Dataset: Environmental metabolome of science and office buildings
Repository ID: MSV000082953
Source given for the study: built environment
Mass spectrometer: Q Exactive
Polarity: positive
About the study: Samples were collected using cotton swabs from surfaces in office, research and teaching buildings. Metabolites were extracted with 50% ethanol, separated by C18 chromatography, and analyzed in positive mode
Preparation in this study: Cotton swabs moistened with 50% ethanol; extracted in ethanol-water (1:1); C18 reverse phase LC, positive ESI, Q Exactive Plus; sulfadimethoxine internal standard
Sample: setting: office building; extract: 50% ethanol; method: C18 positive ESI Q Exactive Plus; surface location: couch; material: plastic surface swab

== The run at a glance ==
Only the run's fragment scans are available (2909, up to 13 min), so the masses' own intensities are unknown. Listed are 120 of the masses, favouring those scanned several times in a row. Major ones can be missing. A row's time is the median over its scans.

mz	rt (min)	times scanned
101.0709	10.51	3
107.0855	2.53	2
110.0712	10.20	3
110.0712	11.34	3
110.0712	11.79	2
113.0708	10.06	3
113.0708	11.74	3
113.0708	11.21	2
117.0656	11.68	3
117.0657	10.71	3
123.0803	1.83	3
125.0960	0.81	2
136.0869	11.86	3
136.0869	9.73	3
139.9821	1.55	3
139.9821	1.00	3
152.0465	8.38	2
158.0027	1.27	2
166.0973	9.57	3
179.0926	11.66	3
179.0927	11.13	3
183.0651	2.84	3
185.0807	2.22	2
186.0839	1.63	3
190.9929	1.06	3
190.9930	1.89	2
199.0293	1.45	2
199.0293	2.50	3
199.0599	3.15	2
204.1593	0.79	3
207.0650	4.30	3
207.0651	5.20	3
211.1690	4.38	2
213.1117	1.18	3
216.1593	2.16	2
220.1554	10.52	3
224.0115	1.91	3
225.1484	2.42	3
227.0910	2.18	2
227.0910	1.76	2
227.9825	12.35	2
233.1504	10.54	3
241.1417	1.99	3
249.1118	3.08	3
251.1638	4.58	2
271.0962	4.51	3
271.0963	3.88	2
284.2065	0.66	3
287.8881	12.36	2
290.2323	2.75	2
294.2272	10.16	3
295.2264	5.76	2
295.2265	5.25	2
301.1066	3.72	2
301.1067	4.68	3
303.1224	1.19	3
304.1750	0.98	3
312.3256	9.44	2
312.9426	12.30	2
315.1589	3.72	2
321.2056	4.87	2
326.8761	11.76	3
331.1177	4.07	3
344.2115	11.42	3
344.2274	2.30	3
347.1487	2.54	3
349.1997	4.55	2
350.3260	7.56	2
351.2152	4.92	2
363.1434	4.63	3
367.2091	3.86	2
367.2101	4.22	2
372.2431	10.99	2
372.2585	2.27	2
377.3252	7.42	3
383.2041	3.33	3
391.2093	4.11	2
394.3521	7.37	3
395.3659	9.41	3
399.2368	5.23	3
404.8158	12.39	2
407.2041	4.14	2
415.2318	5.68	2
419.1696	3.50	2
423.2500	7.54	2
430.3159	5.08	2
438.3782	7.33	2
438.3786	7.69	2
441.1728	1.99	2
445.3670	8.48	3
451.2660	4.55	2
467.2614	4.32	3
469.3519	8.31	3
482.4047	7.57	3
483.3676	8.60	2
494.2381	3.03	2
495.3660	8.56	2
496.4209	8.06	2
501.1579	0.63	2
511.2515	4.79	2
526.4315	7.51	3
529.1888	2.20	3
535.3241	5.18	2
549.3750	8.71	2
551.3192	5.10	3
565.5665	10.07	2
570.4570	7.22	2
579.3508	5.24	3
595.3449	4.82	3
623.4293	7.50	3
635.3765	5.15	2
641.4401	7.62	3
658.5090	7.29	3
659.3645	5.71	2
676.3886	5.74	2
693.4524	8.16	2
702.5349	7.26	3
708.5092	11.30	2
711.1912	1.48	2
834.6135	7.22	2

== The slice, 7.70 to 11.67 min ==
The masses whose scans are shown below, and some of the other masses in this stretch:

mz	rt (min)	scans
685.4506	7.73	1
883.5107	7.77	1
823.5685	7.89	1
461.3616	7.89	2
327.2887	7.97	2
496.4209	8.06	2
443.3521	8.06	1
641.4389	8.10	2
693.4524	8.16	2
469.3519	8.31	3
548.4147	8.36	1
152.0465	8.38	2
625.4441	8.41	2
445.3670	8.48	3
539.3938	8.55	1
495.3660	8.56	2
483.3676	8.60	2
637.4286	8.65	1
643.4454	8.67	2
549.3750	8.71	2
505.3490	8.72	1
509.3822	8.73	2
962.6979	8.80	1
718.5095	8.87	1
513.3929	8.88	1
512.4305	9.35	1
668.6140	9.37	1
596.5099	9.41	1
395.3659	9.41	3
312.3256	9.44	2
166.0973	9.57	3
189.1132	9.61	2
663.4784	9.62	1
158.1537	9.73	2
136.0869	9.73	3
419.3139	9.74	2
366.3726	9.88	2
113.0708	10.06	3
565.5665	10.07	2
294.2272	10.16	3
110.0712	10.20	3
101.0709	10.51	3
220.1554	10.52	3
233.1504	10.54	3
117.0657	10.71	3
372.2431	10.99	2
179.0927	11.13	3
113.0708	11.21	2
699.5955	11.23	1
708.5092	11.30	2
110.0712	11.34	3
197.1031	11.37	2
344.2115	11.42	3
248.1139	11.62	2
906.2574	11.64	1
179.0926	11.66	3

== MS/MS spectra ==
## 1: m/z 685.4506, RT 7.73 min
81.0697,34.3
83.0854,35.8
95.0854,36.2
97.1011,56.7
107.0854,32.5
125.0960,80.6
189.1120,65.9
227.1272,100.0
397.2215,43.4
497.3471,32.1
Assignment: Tentative composition C37H65O11+. Another ion of the same compound would help confirm this.
Peak formulas, by exact mass: 497.3471: C28H49O7+ (C9H16O4 lost); 397.2215: C21H33O7+; 227.1272: C12H19O4+; 189.1120: C9H17O4+; 107.0854: C8H11+; 97.1011: C7H13+; 95.0854: C7H11+; 83.0854: C6H11+; 81.0697: C6H9+

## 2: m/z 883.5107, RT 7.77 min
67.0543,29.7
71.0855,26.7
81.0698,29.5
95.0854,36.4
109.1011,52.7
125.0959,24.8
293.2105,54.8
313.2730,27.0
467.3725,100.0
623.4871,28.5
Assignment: Low-mass fragments fit 109.1011 C8H13+, 95.0854 C7H11+, 81.0698 C6H9+, 71.0855 C5H11+, 67.0543 C5H7+.

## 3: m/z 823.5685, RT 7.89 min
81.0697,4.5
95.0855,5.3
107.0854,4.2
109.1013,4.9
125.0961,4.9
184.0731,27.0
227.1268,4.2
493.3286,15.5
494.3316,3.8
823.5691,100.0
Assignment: Low-mass fragments fit 109.1013 C8H13+, 107.0854 C8H11+, 95.0855 C7H11+, 81.0697 C6H9+.

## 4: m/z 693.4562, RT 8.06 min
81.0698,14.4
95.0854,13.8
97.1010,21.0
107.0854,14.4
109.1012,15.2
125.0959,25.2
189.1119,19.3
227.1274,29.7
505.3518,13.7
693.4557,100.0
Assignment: Precursor ion composition C39H65O10+; no structure assigned.
Peak formulas, by exact mass: 693.4557: C39H65O10+ (precursor); 505.3518: C30H49O6+ (C9H16O4 lost); 227.1274: C12H19O4+; 189.1119: C9H17O4+; 109.1012: C8H13+; 107.0854: C8H11+; 97.1010: C7H13+; 95.0854: C7H11+; 81.0698: C6H9+

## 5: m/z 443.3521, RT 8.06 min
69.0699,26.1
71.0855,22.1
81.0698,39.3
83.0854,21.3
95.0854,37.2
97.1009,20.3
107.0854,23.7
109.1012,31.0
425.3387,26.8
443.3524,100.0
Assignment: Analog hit: Ergosterol peroxide | CC(C)C(C)C=CC(C)C1CCC2C1(C)CCC1C23C=CC2(CC(O)CCC12C)OO3 | [M+H]+ | delta +14.0157 | +CH2. 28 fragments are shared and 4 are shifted. Likely C29H46O3, observed as [M+H]+. The scaffold is a hypothesis.
Peak formulas, by exact mass: 443.3524: C29H47O3+ (precursor); 109.1012: C8H13+; 107.0854: C8H11+; 97.1009: C7H13+; 95.0854: C7H11+; 83.0854: C6H11+; 81.0698: C6H9+; 71.0855: C5H11+; 69.0699: C5H9+

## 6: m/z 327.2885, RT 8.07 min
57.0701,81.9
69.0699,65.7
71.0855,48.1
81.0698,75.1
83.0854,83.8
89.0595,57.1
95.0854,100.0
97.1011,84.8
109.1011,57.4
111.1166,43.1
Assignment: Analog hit: 9,10-Dihydroxystearic acid | CCCCCCCCC(O)C(O)CCCCCCCC(=O)O | [M+H-H2O]+ | delta +28.0313 | +C2H4. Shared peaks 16, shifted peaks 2. Ion formula C20H39O3+. The formula is firmer than the structure.
Peak formulas, by exact mass: 111.1166: C8H15+; 109.1011: C8H13+; 97.1011: C7H13+; 95.0854: C7H11+; 83.0854: C6H11+; 81.0698: C6H9+; 71.0855: C5H11+; 69.0699: C5H9+; 57.0701: C4H9+

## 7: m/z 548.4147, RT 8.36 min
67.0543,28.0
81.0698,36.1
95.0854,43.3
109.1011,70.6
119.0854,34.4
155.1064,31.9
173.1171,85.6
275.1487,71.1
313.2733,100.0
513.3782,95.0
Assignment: Mass differences fit H2O + NH3 to 513.3782. Tentative formulas, best first: C29H58NO8+, score 0.84. Assuming C29H58NO8+: peaks explained: 513.3782 C29H53O7+, 313.2733 C19H37O3+, 275.1487 C13H23O6+, 173.1171 C9H17O3+, 155.1064 C9H15O2+, 119.0854 C9H11+, 109.1011 C8H13+, 95.0854 C7H11+, 81.0698 C6H9+, 67.0543 C5H7+.

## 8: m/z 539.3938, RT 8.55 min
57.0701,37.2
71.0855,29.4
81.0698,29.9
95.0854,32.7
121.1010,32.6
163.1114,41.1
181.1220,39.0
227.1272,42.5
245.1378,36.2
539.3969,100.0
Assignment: Ion formula C31H55O7+; adduct and structure open.
Peak formulas, by exact mass: 539.3969: C31H55O7+ (precursor); 245.1378: C12H21O5+; 227.1272: C12H19O4+; 181.1220: C11H17O2+; 163.1114: C11H15O+; 95.0854: C7H11+; 81.0698: C6H9+; 71.0855: C5H11+; 57.0701: C4H9+

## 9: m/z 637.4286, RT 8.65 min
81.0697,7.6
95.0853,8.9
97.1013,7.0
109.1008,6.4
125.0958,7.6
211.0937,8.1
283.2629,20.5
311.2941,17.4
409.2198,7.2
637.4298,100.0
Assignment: Likely formula C34H62O9 ([M+Na]+, ion C34H62NaO9+).
Peak formulas, by exact mass: 637.4298: C34H62NaO9+ (precursor); 409.2198: C20H34NaO7+; 311.2941: C20H39O2+; 283.2629: C18H35O2+; 211.0937: C9H16NaO4+; 109.1008: C8H13+; 97.1013: C7H13+; 95.0853: C7H11+; 81.0697: C6H9+

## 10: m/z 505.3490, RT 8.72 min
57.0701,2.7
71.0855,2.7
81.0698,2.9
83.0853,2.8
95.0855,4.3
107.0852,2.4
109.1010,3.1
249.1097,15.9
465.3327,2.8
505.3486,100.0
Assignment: Likely formula C28H50O6 ([M+Na]+, ion C28H50NaO6+).
Peak formulas, by exact mass: 505.3486: C28H50NaO6+ (precursor); 249.1097: C12H18NaO4+; 109.1010: C8H13+; 107.0852: C8H11+; 95.0855: C7H11+; 83.0853: C6H11+; 81.0698: C6H9+; 71.0855: C5H11+; 57.0701: C4H9+

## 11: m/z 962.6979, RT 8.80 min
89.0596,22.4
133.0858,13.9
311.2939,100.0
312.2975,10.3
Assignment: Likely formula C48H96O17 ([M+NH4]+, ion C48H100NO17+).
Chance of each structure for C48H96O17 [M+NH4]+: CCCCCCCCCCCCCCCCCC(=O)OCCOCCOCCOCCOCCOCCOCCOCCOCCOCCOCCOCCOCCOCCOCCO (in silico): 0.20; none of these: 0.80
Peak formulas, by exact mass: 311.2939: C20H39O2+; 133.0858: C6H13O3+; 89.0596: C4H9O2+

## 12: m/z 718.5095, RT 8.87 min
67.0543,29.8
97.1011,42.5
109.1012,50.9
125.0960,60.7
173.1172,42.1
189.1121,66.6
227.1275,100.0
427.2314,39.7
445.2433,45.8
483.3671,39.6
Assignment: Tentative composition C38H72NO11+.
Peak formulas, by exact mass: 483.3671: C28H51O6+; 445.2433: C22H37O9+; 227.1275: C12H19O4+; 189.1121: C9H17O4+; 173.1172: C9H17O3+; 109.1012: C8H13+; 97.1011: C7H13+; 67.0543: C5H7+

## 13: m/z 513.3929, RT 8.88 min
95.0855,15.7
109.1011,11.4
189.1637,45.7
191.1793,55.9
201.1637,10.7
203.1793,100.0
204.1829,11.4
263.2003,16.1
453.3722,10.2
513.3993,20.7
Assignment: Level 3: related to the [M+H]+ ion of Ursolic acid 3-acetate, CC(=O)OC1CCC2(C)C(CCC3(C)C2CC=C2C4C(C)C(C)CCC4(C(=O)O)CCC23C)C1(C)C, with +CH2 (+14.0157 Da). (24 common, 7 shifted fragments) Likely C33H52O4, observed as [M+H]+. Suggests one more CH2 (methylated form or homolog). The formula is firmer than the structure.
Peak formulas, by exact mass: 513.3993: C33H53O4+ (precursor); 453.3722: C31H49O2+ (C2H4O2 lost); 263.2003: C17H27O2+; 203.1793: C15H23+; 201.1637: C15H21+; 191.1793: C14H23+; 189.1637: C14H21+; 109.1011: C8H13+; 95.0855: C7H11+

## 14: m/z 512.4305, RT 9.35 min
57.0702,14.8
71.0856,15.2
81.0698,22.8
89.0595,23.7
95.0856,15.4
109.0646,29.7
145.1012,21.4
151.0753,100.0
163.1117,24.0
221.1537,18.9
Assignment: Tentative composition C30H58NO5+.
Peak formulas, by exact mass: 221.1537: C14H21O2+; 163.1117: C11H15O+; 151.0753: C9H11O2+; 145.1012: C11H13+; 109.0646: C7H9O+; 95.0856: C7H11+; 81.0698: C6H9+; 71.0856: C5H11+; 57.0702: C4H9+

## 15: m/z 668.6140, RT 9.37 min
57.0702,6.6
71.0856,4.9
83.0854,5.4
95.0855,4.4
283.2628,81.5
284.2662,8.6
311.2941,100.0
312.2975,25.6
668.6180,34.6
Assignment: Low-mass fragments fit 83.0854 C6H11+, 57.0702 C4H9+.

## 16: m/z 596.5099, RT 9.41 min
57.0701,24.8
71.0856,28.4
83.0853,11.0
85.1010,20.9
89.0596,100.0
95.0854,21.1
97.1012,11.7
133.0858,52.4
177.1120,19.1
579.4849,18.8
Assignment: Likely formula C32H66O8 ([M+NH4]+, ion C32H70NO8+). Likely class: Organooxygen compounds.
Chance of each structure for C32H66O8 [M+NH4]+: CCCCCCCCCCCCCCCCCCOCCOCCOCCOCCOCCOCCOCCO: 0.51; none of these: 0.49
Peak formulas, by exact mass: 97.1012: C7H13+; 95.0854: C7H11+; 85.1010: C6H13+; 83.0853: C6H11+; 71.0856: C5H11+; 57.0701: C4H9+

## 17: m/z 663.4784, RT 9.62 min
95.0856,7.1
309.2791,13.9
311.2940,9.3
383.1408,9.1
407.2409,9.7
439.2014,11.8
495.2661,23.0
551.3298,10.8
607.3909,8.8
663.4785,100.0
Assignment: Low-mass fragments fit 95.0856 C7H11+.

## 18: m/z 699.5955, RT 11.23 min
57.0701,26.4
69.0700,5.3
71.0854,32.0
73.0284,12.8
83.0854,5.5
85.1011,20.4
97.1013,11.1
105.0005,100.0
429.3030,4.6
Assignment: Likely formula C42H82O5S ([M+H]+, ion C42H83O5S+). Likely class: Carboxylic acids and derivatives.
Peak formulas, by exact mass: 429.3030: C24H45O4S+; 105.0005: C3H5O2S+; 97.1013: C7H13+; 85.1011: C6H13+; 83.0854: C6H11+; 73.0284: C3H5O2+; 71.0854: C5H11+; 69.0700: C5H9+; 57.0701: C4H9+

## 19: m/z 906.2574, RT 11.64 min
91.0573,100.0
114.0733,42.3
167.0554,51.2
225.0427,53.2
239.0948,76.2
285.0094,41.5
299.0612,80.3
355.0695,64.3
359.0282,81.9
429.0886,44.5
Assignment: Likely siloxane background ion.

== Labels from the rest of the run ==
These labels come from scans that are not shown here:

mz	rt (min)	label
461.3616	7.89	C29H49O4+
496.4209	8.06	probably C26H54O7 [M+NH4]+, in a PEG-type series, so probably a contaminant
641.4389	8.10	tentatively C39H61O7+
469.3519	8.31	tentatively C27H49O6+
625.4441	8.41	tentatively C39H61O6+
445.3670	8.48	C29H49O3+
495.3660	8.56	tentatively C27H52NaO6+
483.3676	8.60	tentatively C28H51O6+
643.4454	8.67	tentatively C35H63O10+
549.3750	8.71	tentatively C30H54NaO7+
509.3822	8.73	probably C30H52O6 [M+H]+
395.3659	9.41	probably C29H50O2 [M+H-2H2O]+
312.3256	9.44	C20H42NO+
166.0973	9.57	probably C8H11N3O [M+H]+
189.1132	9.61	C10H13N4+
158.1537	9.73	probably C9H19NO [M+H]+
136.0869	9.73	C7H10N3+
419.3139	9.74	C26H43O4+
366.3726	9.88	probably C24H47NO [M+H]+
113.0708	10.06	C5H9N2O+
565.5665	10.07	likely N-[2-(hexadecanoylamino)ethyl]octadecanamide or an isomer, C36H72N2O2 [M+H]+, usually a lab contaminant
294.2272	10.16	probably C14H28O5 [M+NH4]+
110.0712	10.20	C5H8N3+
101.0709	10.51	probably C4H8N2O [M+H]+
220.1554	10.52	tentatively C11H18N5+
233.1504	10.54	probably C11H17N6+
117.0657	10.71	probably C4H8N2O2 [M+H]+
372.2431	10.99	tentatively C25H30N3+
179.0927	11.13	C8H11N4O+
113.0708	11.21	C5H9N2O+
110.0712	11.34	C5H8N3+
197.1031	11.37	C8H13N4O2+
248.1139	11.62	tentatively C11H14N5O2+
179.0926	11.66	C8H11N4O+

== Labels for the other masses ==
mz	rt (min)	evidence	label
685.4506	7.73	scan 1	tentatively C37H65O11+
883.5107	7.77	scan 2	no label
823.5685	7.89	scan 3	no label
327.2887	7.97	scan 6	C20H39O3+
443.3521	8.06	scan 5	probably C29H46O3 [M+H]+
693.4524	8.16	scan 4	C39H65O10+
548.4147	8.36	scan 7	no label
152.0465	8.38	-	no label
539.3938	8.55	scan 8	C31H55O7+
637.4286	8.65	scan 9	probably C34H62O9 [M+Na]+
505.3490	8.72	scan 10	probably C28H50O6 [M+Na]+
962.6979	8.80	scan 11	probably C48H96O17 [M+NH4]+
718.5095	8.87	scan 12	tentatively C38H72NO11+
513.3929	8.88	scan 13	probably C33H52O4 [M+H]+
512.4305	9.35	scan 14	tentatively C30H58NO5+
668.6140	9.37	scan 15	no label
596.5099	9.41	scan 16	probably C32H66O8 [M+NH4]+
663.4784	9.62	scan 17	no label
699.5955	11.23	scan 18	probably C42H82O5S [M+H]+
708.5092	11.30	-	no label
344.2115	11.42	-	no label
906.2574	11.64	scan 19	probably a siloxane background ion